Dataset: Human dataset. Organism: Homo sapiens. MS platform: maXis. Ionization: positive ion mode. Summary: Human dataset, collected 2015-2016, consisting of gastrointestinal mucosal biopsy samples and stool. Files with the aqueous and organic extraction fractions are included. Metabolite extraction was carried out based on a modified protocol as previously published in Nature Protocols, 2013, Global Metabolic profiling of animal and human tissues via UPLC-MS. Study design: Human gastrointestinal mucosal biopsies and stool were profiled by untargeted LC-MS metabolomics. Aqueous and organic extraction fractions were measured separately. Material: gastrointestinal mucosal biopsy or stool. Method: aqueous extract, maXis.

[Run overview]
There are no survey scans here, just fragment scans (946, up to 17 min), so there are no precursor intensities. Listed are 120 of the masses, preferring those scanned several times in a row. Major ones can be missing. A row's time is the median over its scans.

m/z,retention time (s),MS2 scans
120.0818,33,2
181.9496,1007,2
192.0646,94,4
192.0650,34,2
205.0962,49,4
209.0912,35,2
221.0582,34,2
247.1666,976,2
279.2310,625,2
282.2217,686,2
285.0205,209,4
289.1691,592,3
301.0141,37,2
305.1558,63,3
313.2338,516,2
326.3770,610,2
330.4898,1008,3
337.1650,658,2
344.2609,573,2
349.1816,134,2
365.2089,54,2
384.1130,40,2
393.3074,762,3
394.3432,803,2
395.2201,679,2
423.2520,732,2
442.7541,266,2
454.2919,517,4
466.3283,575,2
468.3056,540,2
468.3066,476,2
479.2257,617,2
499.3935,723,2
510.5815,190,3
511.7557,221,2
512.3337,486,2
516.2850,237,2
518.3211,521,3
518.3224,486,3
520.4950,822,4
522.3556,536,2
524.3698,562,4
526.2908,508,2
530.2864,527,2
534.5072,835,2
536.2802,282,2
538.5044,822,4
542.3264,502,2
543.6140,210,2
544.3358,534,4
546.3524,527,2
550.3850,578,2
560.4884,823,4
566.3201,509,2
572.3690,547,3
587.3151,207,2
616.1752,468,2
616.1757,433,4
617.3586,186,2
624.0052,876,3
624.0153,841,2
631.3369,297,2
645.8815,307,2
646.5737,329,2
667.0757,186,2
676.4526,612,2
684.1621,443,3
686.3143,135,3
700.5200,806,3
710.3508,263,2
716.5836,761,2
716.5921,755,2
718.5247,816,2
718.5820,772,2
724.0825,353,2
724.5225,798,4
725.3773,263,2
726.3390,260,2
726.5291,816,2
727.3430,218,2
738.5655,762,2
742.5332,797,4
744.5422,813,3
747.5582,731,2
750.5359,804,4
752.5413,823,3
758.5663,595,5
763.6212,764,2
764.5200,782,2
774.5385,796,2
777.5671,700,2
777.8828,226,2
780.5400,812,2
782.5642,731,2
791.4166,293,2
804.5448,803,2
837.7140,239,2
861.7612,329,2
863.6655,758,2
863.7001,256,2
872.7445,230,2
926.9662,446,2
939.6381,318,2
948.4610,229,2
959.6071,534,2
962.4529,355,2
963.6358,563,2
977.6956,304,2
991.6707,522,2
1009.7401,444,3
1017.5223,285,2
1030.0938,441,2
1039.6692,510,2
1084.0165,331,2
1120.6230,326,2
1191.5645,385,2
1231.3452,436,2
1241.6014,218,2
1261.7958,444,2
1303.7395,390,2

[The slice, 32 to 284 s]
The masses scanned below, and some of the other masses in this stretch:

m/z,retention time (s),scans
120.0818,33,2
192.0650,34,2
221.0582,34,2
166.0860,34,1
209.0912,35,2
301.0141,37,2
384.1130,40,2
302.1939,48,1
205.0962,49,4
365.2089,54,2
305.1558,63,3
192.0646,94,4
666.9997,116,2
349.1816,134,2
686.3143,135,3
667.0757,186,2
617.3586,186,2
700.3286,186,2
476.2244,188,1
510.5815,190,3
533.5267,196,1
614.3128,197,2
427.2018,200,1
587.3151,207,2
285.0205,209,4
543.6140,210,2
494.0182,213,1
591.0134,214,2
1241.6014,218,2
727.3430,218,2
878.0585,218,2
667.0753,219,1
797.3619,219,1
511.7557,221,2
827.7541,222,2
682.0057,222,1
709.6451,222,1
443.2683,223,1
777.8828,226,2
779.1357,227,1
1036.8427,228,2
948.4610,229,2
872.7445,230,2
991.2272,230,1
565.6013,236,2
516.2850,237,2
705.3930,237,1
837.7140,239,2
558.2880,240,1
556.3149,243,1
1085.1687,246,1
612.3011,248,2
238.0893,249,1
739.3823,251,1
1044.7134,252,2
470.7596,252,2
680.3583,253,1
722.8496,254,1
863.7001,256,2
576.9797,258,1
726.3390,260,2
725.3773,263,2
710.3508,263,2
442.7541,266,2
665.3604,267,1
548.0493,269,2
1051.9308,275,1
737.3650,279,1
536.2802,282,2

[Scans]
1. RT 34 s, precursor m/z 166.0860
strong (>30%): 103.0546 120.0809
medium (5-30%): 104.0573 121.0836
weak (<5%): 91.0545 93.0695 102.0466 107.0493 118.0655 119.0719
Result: [M+H]+ of Phenylalanine (C9H11NO2); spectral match. NC(Cc1ccccc1)C(=O)O.
Peaks:
91.0545 C7H7+ benzyl/tropylium
93.0695 C7H9+
103.0546 C8H7+
107.0493 C7H7O+
118.0655 C8H8N+

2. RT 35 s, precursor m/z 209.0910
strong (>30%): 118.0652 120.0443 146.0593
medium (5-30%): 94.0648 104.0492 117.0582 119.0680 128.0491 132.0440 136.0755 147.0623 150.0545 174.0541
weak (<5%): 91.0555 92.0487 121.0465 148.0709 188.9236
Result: Neutral formula C10H12N2O3 ([M+H]+); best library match Kynurenine, SMILES Nc1ccccc1C(=O)CC(N)C(=O)O.
Peaks:
92.0487 C6H6N+
94.0648 C6H8N+
104.0492 C7H6N+
118.0652 C8H8N+
120.0443 C7H6NO+
128.0491 C9H6N+
132.0440 C8H6NO+
136.0755 C8H10NO+
146.0593 C9H8NO+
174.0541 C10H8NO2+

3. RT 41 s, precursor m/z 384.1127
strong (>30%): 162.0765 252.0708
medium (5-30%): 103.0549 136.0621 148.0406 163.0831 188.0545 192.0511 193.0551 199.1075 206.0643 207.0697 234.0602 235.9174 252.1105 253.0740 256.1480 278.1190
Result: Tentative: S-N6-succinyladenosine (C14H17N5O8, [M+H]+), c12ncn(C3OC(CO)C(O)C3O)c1ncnc2NC(CC(=O)O)C(=O)O, or a close isomer.
Peaks:
136.0621 C5H6N5+
188.0545 C7H10NO5+

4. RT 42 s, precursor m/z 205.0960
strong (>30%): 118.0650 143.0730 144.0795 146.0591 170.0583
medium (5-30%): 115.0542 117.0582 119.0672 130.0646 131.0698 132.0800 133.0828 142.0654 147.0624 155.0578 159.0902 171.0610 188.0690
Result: Level 2: Tryptophan | C11H12N2O2 | [M+H]+ | NC(Cc1c[nH]c2ccccc12)C(=O)O A positional isomer or stereoisomer could give the same spectrum.
Peaks:
115.0542 C9H7+
117.0582 C8H7N+•
118.0650 C8H8N+
130.0646 C9H8N+ indolylmethyl (quinolinium)
132.0800 C9H10N+
142.0654 C10H8N+
143.0730 C10H9N+•
144.0795 C10H10N+
146.0591 C9H8NO+
159.0902 C10H11N2+ tryptophan immonium
188.0690 C11H10NO2+

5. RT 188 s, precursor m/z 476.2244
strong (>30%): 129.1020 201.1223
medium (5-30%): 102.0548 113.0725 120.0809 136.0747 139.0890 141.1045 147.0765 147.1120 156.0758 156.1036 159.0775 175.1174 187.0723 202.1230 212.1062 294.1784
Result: By mass alone: 147.1120 C6H15N2O2+, 102.0548 C4H8NO2+.

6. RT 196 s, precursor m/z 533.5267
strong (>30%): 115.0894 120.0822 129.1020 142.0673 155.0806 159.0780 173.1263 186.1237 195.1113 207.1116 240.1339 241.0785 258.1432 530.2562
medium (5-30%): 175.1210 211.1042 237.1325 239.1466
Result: Unassigned.

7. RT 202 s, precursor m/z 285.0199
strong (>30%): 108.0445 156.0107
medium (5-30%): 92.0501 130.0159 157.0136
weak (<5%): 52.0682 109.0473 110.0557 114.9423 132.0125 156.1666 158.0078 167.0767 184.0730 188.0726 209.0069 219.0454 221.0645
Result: [M+H]+ of C10H9ClN4O2S. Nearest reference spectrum Sulfachloropyridazine, Nc1ccc(S(=O)(=O)Nc2ccc(Cl)nn2)cc1; the fit is partial, so an isomer is as likely. The spectrum does not separate it from Sulfaclozine (Nc1ccc(S(=O)(=O)Nc2cncc(Cl)n2)cc1).
Peaks:
92.0501 C6H6N+
108.0445 C6H6NO+
130.0159 C4H5ClN3+
156.0107 C6H6NO2S+

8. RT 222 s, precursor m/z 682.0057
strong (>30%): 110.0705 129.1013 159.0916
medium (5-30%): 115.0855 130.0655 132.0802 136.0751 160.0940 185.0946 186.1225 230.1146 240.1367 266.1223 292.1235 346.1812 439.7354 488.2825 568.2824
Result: By mass alone: 132.0802 C9H10N+, 130.0655 C9H8N+, 115.0855 C5H11N2O+.

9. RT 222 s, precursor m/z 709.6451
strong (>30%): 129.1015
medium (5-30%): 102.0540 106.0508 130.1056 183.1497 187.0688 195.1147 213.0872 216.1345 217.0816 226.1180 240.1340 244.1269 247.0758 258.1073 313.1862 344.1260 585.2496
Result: By mass alone: 102.0540 C4H8NO2+.

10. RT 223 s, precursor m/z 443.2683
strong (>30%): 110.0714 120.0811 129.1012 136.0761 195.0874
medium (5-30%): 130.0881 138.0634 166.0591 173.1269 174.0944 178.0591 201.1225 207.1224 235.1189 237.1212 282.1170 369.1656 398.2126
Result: Precursor loses C2H7N to 398.2126. By mass alone: 136.0761 C8H10NO+.

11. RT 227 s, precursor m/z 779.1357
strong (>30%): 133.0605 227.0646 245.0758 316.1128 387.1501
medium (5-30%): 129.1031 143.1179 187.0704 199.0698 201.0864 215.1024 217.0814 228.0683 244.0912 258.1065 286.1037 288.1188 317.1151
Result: No annotation.

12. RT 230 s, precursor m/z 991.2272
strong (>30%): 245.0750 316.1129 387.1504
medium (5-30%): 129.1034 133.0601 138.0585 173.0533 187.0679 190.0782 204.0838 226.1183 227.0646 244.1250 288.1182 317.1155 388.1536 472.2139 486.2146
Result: No annotation.

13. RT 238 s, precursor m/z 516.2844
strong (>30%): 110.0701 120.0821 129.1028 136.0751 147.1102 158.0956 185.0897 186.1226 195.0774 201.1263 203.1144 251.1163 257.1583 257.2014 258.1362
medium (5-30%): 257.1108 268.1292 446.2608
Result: Not annotated.

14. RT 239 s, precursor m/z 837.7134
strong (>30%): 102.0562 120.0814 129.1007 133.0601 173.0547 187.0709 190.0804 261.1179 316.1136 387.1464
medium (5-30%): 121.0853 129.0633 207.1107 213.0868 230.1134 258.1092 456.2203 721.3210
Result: By mass alone: 173.0547 C6H9N2O4+.

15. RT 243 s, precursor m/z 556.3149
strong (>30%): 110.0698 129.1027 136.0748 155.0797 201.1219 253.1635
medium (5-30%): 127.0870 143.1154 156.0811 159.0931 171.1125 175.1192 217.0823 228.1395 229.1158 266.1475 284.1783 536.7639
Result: By mass alone: 127.0870 C6H11N2O+.

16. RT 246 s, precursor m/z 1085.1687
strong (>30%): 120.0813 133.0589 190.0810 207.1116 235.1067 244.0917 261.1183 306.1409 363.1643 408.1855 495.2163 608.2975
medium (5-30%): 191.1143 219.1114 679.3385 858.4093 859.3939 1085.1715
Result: Unassigned.

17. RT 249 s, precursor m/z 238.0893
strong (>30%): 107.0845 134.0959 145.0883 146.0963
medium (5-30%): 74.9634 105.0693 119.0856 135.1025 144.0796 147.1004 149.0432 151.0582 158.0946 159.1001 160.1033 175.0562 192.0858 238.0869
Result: C12H16NO2S+; most likely C12H15NO2S as [M+H]+. No structure assigned.
Candidates for C12H15NO2S [M+H]+, with the chance of each:
2-(3,4-dimethylphenyl)-1,3-thiazolidine-4-carboxylic acid, Cc1ccc(C2NC(C(=O)O)CS2)cc1C: 16%
2-(3,5-dimethylphenyl)-1,3-thiazolidine-4-carboxylic acid, Cc1cc(C)cc(C2NC(C(=O)O)CS2)c1: 16%
other: 68%
Peaks:
105.0693 C8H9+
107.0845 C8H11+
119.0856 C9H11+
134.0959 C9H12N+
144.0796 C10H10N+
145.0883 C10H11N+•
146.0963 C10H12N+
151.0582 C9H11S+
175.0562 C11H11S+
238.0869 C12H16NO2S+ precursor

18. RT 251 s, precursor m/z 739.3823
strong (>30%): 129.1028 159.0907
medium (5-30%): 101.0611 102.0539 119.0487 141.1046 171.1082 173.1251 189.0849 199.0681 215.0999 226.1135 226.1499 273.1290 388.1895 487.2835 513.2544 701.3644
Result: By mass alone: 102.0539 C4H8NO2+.

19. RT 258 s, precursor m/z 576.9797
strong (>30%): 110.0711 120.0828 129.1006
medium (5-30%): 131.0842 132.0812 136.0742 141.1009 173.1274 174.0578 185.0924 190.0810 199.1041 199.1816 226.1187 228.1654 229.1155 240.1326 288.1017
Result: By mass alone: 132.0812 C9H10N+.

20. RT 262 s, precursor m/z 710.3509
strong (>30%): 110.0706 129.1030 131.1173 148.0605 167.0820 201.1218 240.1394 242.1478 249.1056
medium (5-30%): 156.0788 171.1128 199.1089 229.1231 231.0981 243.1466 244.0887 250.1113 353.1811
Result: Unknown.

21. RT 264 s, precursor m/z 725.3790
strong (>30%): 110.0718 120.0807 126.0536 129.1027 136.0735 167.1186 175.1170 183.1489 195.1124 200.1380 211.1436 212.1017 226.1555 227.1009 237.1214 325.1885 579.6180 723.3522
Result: By mass alone: 167.1186 C9H15N2O+.

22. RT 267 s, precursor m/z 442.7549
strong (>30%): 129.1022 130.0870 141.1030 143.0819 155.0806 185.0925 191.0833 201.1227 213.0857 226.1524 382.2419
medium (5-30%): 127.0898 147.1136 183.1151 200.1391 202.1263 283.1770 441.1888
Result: By mass alone: 141.1030 C7H13N2O+, 130.0870 C6H12NO2+.

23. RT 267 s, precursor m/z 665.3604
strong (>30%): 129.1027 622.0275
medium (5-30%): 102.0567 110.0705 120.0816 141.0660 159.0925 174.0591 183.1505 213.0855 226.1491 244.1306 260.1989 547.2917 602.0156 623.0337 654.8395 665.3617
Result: Unknown.

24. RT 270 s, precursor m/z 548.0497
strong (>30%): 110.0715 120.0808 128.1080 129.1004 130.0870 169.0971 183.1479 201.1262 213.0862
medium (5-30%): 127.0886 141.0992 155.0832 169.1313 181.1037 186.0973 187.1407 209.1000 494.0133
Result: By mass alone: 130.0870 C6H12NO2+, 128.1080 C7H14NO+.

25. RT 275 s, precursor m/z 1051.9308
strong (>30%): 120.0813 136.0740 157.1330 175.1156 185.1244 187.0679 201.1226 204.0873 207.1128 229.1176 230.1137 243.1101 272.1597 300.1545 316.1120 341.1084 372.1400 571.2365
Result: Unknown.

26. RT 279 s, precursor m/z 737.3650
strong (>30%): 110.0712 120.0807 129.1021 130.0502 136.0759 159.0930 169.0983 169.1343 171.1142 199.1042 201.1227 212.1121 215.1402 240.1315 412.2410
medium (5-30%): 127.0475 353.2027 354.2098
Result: By mass alone: 169.1343 C9H17N2O+, 130.0502 C5H8NO3+.

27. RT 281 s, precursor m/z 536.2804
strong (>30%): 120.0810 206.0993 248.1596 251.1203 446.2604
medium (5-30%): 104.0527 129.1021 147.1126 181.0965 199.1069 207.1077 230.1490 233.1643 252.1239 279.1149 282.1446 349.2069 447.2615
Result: Unassigned.

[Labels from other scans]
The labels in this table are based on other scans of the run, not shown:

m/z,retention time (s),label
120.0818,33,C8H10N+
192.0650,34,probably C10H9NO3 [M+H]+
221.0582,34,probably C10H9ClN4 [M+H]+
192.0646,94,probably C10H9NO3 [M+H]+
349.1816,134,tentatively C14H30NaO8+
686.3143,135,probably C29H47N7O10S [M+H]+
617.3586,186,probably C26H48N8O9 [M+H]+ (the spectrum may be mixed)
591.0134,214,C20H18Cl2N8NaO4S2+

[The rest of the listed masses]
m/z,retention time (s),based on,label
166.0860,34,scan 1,"putatively Phenylalanine, C9H11NO2 [M+H]+"
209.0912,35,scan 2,"putatively Kynurenine, C10H12N2O3 [M+H]+"
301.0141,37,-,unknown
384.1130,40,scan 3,"tentatively S-N6-succinyladenosine or an isomer, C14H17N5O8 [M+H]+"
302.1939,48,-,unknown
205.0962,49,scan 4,"putatively Tryptophan, C11H12N2O2 [M+H]+"
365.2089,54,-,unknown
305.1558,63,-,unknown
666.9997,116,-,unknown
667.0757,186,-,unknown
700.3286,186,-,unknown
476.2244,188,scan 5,unknown
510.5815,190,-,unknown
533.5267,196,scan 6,unknown
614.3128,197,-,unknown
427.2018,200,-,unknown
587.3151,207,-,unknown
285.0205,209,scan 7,"tentatively Sulfachloropyridazine or an isomer, C10H9ClN4O2S [M+H]+, often an added standard"
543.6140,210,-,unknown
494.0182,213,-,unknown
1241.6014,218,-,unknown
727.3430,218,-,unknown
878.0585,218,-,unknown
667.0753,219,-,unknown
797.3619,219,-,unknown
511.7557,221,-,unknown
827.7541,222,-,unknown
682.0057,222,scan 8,unknown
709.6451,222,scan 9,unknown
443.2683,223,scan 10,unknown
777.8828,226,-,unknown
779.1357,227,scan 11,unknown
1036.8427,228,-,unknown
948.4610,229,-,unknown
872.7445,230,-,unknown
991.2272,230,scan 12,unknown
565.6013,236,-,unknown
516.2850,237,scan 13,unknown
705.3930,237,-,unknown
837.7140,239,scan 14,unknown
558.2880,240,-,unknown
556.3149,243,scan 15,unknown
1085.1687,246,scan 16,unknown
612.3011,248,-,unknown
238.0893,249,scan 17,probably C12H15NO2S [M+H]+
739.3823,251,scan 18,unknown
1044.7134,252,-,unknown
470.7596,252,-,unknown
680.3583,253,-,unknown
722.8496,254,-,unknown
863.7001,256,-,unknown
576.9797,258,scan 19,unknown
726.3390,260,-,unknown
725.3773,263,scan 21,unknown
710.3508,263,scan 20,unknown
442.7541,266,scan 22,unknown
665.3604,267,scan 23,unknown
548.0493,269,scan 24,unknown
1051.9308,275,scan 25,unknown
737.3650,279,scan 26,unknown
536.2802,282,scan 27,unknown